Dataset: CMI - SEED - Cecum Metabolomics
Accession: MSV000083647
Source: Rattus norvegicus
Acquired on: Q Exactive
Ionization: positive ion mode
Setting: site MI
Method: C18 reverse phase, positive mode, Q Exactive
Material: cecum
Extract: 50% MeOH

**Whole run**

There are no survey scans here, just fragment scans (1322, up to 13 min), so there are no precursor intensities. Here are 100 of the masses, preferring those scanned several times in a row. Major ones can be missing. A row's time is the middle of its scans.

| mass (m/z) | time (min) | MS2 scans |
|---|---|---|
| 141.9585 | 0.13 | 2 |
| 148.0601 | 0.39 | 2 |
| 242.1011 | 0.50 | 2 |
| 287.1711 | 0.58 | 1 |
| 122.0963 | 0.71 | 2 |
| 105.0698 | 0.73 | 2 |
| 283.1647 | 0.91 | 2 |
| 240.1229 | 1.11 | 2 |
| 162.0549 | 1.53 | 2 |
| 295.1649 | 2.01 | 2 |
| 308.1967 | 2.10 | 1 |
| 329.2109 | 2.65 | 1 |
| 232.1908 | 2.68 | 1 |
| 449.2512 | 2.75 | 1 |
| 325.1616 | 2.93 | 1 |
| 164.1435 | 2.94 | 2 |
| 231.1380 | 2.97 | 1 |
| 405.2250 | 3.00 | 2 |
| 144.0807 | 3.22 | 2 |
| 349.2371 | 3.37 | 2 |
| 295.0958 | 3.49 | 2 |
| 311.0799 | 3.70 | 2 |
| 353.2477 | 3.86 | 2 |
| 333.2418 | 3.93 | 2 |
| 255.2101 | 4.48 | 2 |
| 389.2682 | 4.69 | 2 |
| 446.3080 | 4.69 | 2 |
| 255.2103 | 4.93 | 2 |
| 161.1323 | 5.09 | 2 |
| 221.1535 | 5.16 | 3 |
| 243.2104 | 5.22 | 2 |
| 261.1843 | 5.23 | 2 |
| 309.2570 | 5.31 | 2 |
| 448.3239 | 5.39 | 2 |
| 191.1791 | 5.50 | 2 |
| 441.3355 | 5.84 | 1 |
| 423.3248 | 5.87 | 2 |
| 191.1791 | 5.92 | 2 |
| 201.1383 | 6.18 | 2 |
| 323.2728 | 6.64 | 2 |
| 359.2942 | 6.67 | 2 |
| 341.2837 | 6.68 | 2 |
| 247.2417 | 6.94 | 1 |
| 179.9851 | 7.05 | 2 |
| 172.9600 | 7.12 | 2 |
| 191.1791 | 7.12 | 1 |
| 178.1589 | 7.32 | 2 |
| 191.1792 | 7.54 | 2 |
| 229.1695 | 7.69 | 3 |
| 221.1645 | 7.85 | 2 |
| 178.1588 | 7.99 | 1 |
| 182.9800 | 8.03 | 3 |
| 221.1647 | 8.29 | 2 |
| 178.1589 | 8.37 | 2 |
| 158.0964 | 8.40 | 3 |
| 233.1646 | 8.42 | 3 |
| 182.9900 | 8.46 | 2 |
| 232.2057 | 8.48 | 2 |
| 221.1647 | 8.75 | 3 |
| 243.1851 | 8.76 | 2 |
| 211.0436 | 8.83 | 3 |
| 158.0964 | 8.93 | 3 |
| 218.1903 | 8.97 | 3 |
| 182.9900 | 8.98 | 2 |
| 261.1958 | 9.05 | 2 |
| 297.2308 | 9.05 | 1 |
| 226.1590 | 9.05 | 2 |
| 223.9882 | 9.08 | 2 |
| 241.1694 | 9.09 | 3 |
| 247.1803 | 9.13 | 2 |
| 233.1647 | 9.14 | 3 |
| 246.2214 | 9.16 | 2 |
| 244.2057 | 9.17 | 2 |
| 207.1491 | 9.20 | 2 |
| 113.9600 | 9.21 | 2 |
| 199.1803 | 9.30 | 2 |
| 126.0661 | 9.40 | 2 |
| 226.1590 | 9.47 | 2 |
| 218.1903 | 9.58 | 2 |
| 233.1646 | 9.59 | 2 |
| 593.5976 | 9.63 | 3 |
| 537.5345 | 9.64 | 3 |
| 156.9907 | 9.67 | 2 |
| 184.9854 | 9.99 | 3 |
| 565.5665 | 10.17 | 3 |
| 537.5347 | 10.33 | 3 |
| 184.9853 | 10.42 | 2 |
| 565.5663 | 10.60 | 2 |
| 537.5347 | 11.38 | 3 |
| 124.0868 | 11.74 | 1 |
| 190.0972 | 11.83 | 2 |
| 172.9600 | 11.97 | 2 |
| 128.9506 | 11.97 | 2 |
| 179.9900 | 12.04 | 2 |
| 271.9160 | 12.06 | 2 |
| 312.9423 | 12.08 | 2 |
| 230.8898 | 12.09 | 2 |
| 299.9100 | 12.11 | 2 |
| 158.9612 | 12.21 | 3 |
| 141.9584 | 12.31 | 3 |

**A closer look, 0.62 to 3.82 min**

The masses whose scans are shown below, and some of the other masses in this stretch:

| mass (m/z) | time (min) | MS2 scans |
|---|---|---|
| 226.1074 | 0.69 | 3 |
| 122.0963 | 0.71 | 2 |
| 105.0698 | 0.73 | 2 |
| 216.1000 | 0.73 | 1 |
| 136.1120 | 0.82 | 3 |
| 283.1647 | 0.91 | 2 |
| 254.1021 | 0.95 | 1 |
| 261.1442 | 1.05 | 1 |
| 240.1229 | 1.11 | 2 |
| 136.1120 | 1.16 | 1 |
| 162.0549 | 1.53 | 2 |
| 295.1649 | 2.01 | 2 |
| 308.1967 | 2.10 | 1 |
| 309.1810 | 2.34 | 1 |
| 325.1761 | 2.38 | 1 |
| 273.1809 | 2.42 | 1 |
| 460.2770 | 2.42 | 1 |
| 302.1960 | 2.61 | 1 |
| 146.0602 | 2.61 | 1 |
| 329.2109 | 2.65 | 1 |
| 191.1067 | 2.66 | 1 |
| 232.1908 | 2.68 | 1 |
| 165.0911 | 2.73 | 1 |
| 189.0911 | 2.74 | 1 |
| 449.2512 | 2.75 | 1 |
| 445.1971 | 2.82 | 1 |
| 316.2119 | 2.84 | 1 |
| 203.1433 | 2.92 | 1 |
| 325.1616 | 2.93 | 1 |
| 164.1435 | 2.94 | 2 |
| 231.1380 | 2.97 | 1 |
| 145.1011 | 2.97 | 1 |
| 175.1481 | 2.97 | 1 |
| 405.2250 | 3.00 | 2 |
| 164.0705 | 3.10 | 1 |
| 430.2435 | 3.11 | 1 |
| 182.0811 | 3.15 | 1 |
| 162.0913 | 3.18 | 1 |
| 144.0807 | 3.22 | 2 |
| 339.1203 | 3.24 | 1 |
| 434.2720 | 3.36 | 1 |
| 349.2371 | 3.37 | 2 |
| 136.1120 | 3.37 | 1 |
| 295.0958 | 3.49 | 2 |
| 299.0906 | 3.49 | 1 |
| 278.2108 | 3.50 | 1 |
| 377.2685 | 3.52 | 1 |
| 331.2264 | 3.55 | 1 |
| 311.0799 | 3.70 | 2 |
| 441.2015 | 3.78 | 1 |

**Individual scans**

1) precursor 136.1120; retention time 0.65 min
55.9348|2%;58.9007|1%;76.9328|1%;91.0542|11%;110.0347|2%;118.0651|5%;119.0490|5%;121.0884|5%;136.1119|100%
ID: Composition C9H14N+; not identified further. (p = 1.00)

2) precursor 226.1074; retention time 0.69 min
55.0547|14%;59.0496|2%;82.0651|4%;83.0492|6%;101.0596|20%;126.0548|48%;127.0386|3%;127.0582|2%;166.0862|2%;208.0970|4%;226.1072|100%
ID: Likely formula C11H15NO4 ([M+H]+, ion C11H16NO4+). (p = 0.95).
Possible structures for C11H15NO4 [M+H]+ (probability):
- 5-(3-hydroxy-2-methyl-4-oxo-1-pyridinyl)pentanoic acid, Cc1c(O)c(=O)ccn1CCCCC(=O)O: 17%
- Cc1cc(O)cc(=O)n1CCCCC(=O)O (in silico): 6%
- other: 77%

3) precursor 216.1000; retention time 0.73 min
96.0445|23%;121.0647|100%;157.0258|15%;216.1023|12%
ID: Best ion formula, uncertain: C11H15NNaO2+. A better scan would help confirm this. (p = 0.66)

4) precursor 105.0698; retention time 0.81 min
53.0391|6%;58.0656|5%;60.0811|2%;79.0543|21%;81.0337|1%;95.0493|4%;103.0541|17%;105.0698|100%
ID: Assigned product ions: 79.0543 C6H7+, 53.0391 C4H5+. Composition C8H9+; not identified further. (p = 1.00)

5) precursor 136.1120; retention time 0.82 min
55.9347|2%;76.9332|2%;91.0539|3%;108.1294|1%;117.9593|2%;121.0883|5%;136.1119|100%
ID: Composition C9H14N+; not identified further. (p = 1.00)

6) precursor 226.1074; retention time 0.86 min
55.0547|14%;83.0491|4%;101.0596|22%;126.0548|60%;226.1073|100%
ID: Best ion formula, uncertain: C11H16NO4+. (p = 0.63).
Possible structures for C11H15NO4 [M+H]+ (probability):
- 5-(3-hydroxy-2-methyl-4-oxo-1-pyridinyl)pentanoic acid, Cc1c(O)c(=O)ccn1CCCCC(=O)O: 35%
- other: 65%

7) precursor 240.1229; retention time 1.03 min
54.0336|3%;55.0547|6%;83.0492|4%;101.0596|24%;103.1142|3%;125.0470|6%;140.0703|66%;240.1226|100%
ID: Composition C12H18NO4+; not identified further. (p = 0.99)

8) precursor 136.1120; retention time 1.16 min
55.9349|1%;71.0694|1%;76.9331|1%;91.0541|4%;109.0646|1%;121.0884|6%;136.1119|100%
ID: Composition C9H14N+; not identified further. (p = 1.00)

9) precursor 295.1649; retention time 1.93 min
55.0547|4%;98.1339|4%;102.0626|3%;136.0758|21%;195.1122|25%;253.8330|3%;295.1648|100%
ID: Composition C15H23N2O4+; not identified further. (p = 0.99)

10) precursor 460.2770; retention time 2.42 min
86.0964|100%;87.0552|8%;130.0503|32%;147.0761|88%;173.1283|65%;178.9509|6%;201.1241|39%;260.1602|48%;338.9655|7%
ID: Likely formula C20H37N5O7 ([M+H]+, ion C20H38N5O7+). (p = 0.84)

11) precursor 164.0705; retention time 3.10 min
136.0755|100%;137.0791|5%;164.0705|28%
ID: Composition C9H10NO2+; not identified further. (p = 0.99)

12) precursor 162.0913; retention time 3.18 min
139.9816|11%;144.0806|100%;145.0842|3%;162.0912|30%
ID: Likely Indole-3-ethanol, OCCc1c[nH]c2ccccc12 (C10H11NO, [M+H]+). (p = 0.73). Class: Indoles and derivatives.
Possible structures for C10H11NO [M+H]+ (probability):
- Indole-3-ethanol, OCCc1c[nH]c2ccccc12: 73%
- other: 27%

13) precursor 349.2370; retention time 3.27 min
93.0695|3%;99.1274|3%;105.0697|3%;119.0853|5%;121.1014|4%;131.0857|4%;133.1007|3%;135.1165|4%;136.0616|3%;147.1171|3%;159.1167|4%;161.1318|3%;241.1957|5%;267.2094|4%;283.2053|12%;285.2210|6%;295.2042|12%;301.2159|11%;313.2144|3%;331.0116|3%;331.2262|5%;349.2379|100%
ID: Assigned product ions: 331.2262 C21H31O3+, 301.2159 C20H29O2+, 295.2042 C21H27O+, 285.2210 C20H29O+, 283.2053 C20H27O+, 241.1957 C18H25+. Composition C21H33O4+; not identified further. (p = 1.00)

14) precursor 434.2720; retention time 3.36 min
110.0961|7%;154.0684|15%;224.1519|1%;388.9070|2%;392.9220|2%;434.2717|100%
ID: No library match. Ranked ion formulas (unconfirmed): C25H40NO3S+ 0.43. Low-mass fragments fit 110.0961 C7H12N+.

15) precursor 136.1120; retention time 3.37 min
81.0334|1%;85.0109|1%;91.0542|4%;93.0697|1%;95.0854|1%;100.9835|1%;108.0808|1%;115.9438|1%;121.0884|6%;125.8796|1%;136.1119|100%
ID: Composition C9H14N+; not identified further. (p = 1.00)

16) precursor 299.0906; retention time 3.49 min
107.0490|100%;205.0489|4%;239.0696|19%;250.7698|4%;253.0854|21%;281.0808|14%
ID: Composition C17H15O5+; not identified further. (p = 1.00)

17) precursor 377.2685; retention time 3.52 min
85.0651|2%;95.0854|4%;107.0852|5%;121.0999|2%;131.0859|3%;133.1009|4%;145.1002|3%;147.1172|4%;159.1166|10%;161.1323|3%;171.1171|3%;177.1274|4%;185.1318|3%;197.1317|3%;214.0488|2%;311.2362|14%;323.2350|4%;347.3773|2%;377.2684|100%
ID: Likely formula C23H36O4 ([M+H]+, ion C23H37O4+). (p = 0.80)

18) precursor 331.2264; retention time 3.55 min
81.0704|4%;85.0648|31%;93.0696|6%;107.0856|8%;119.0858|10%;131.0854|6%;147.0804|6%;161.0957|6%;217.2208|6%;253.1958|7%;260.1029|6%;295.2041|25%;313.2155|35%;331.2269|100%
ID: Peaks explained: 313.2155 C21H29O2+, 253.1958 C19H25+, 131.0854 C10H11+, 119.0858 C9H11+, 107.0856 C8H11+, 85.0648 C5H9O+. Likely formula C21H30O3 ([M+H]+, ion C21H31O3+). (p = 0.78). Class: Steroids and steroid derivatives.
Possible structures for C21H30O3 [M+H]+ (probability):
- 4beta,5beta-Epoxypregnane-3,20-dione, CC(=O)C1CCC2C3CCC45OC4C(=O)CCC5(C)C3CCC12C: 5%
- CCC12CC(=O)C3C4CCC(=O)CC4CCC3C1CCC2C(C)=O: 5%
- 7-Ketopregnenolone, CC(=O)C1CCC2C3C(=O)C=C4CC(O)CCC4(C)C3CCC12C: 4%
- CC(=O)C1CCC2C3CCC4CC5CCC4(C)C3(O5)C(=O)CC12C: 4%
- other: 82%

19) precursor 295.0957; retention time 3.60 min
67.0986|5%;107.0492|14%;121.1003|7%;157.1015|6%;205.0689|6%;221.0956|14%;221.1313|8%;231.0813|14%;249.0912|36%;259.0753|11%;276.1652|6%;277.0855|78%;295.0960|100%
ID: Composition C18H15O4+; not identified further. (p = 0.99)

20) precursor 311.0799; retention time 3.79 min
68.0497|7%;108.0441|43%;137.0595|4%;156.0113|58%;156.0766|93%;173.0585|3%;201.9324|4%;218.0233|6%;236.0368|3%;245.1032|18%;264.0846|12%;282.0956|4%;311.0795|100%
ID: Level 2: Sulfadimethoxine | C12H14N4O4S | [M+H]+ | COc1cc(NS(=O)(=O)c2ccc(N)cc2)nc(OC)n1

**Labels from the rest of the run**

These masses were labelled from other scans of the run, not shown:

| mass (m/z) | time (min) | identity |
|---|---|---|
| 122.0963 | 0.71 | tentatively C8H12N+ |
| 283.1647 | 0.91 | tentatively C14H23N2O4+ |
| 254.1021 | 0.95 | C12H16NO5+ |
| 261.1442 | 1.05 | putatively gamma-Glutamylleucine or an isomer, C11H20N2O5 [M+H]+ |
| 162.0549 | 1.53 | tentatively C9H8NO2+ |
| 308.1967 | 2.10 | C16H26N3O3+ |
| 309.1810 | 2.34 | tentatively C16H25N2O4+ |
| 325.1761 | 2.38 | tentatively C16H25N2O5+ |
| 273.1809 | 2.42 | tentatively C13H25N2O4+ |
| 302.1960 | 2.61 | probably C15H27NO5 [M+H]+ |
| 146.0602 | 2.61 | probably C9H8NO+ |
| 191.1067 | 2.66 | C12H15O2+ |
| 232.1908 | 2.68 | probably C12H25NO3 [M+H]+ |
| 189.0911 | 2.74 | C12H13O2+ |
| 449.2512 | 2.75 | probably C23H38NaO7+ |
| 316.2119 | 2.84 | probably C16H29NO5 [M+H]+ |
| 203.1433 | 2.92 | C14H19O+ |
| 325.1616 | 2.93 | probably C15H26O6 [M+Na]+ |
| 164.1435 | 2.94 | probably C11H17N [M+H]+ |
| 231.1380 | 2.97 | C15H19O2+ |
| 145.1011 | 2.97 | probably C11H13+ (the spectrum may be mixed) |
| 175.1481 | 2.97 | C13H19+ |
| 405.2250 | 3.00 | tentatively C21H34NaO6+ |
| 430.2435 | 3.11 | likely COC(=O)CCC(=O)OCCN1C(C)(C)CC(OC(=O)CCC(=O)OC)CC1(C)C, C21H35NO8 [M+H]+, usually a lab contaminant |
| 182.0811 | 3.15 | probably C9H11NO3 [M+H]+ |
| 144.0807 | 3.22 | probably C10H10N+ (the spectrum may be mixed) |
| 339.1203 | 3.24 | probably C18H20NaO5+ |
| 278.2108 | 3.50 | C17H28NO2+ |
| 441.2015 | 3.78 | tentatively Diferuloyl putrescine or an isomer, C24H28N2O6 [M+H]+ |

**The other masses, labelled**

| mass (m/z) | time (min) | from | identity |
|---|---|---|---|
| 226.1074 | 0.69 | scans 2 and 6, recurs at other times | probably C11H15NO4 [M+H]+ (perhaps background, or a peak's tail) |
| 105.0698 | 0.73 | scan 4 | C8H9+ |
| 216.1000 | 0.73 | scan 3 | tentatively C11H15NNaO2+ |
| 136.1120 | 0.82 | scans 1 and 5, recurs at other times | C9H14N+ (perhaps background, or a peak's tail) |
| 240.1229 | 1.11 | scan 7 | C12H18NO4+ |
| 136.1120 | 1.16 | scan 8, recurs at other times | C9H14N+ (perhaps background, or a peak's tail) |
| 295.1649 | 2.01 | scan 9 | C15H23N2O4+ |
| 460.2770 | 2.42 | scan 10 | probably C20H37N5O7 [M+H]+ |
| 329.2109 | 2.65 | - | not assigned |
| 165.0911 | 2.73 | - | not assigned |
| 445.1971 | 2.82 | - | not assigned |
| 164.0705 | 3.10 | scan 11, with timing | probably [M+H-H2O]+ of the molecule that gives 182.0811 (C9H11NO3) |
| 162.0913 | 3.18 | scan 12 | likely Indole-3-ethanol, C10H11NO [M+H]+ |
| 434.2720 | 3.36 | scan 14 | not assigned |
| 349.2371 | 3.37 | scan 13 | C21H33O4+ |
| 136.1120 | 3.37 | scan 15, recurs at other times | C9H14N+ (perhaps background, or a peak's tail) |
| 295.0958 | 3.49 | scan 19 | C18H15O4+ |
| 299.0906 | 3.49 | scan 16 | C17H15O5+ |
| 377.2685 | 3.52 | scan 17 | probably C23H36O4 [M+H]+ |
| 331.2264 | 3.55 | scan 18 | probably C21H30O3 [M+H]+ |
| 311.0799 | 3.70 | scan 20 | putatively Sulfadimethoxine, C12H14N4O4S [M+H]+, often an added standard |

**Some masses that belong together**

- At 3.15 min, 2 masses probably come from one molecule, C9H11NO3: 182.0811 [M+H]+ and 164.0705 [M+H-H2O]+.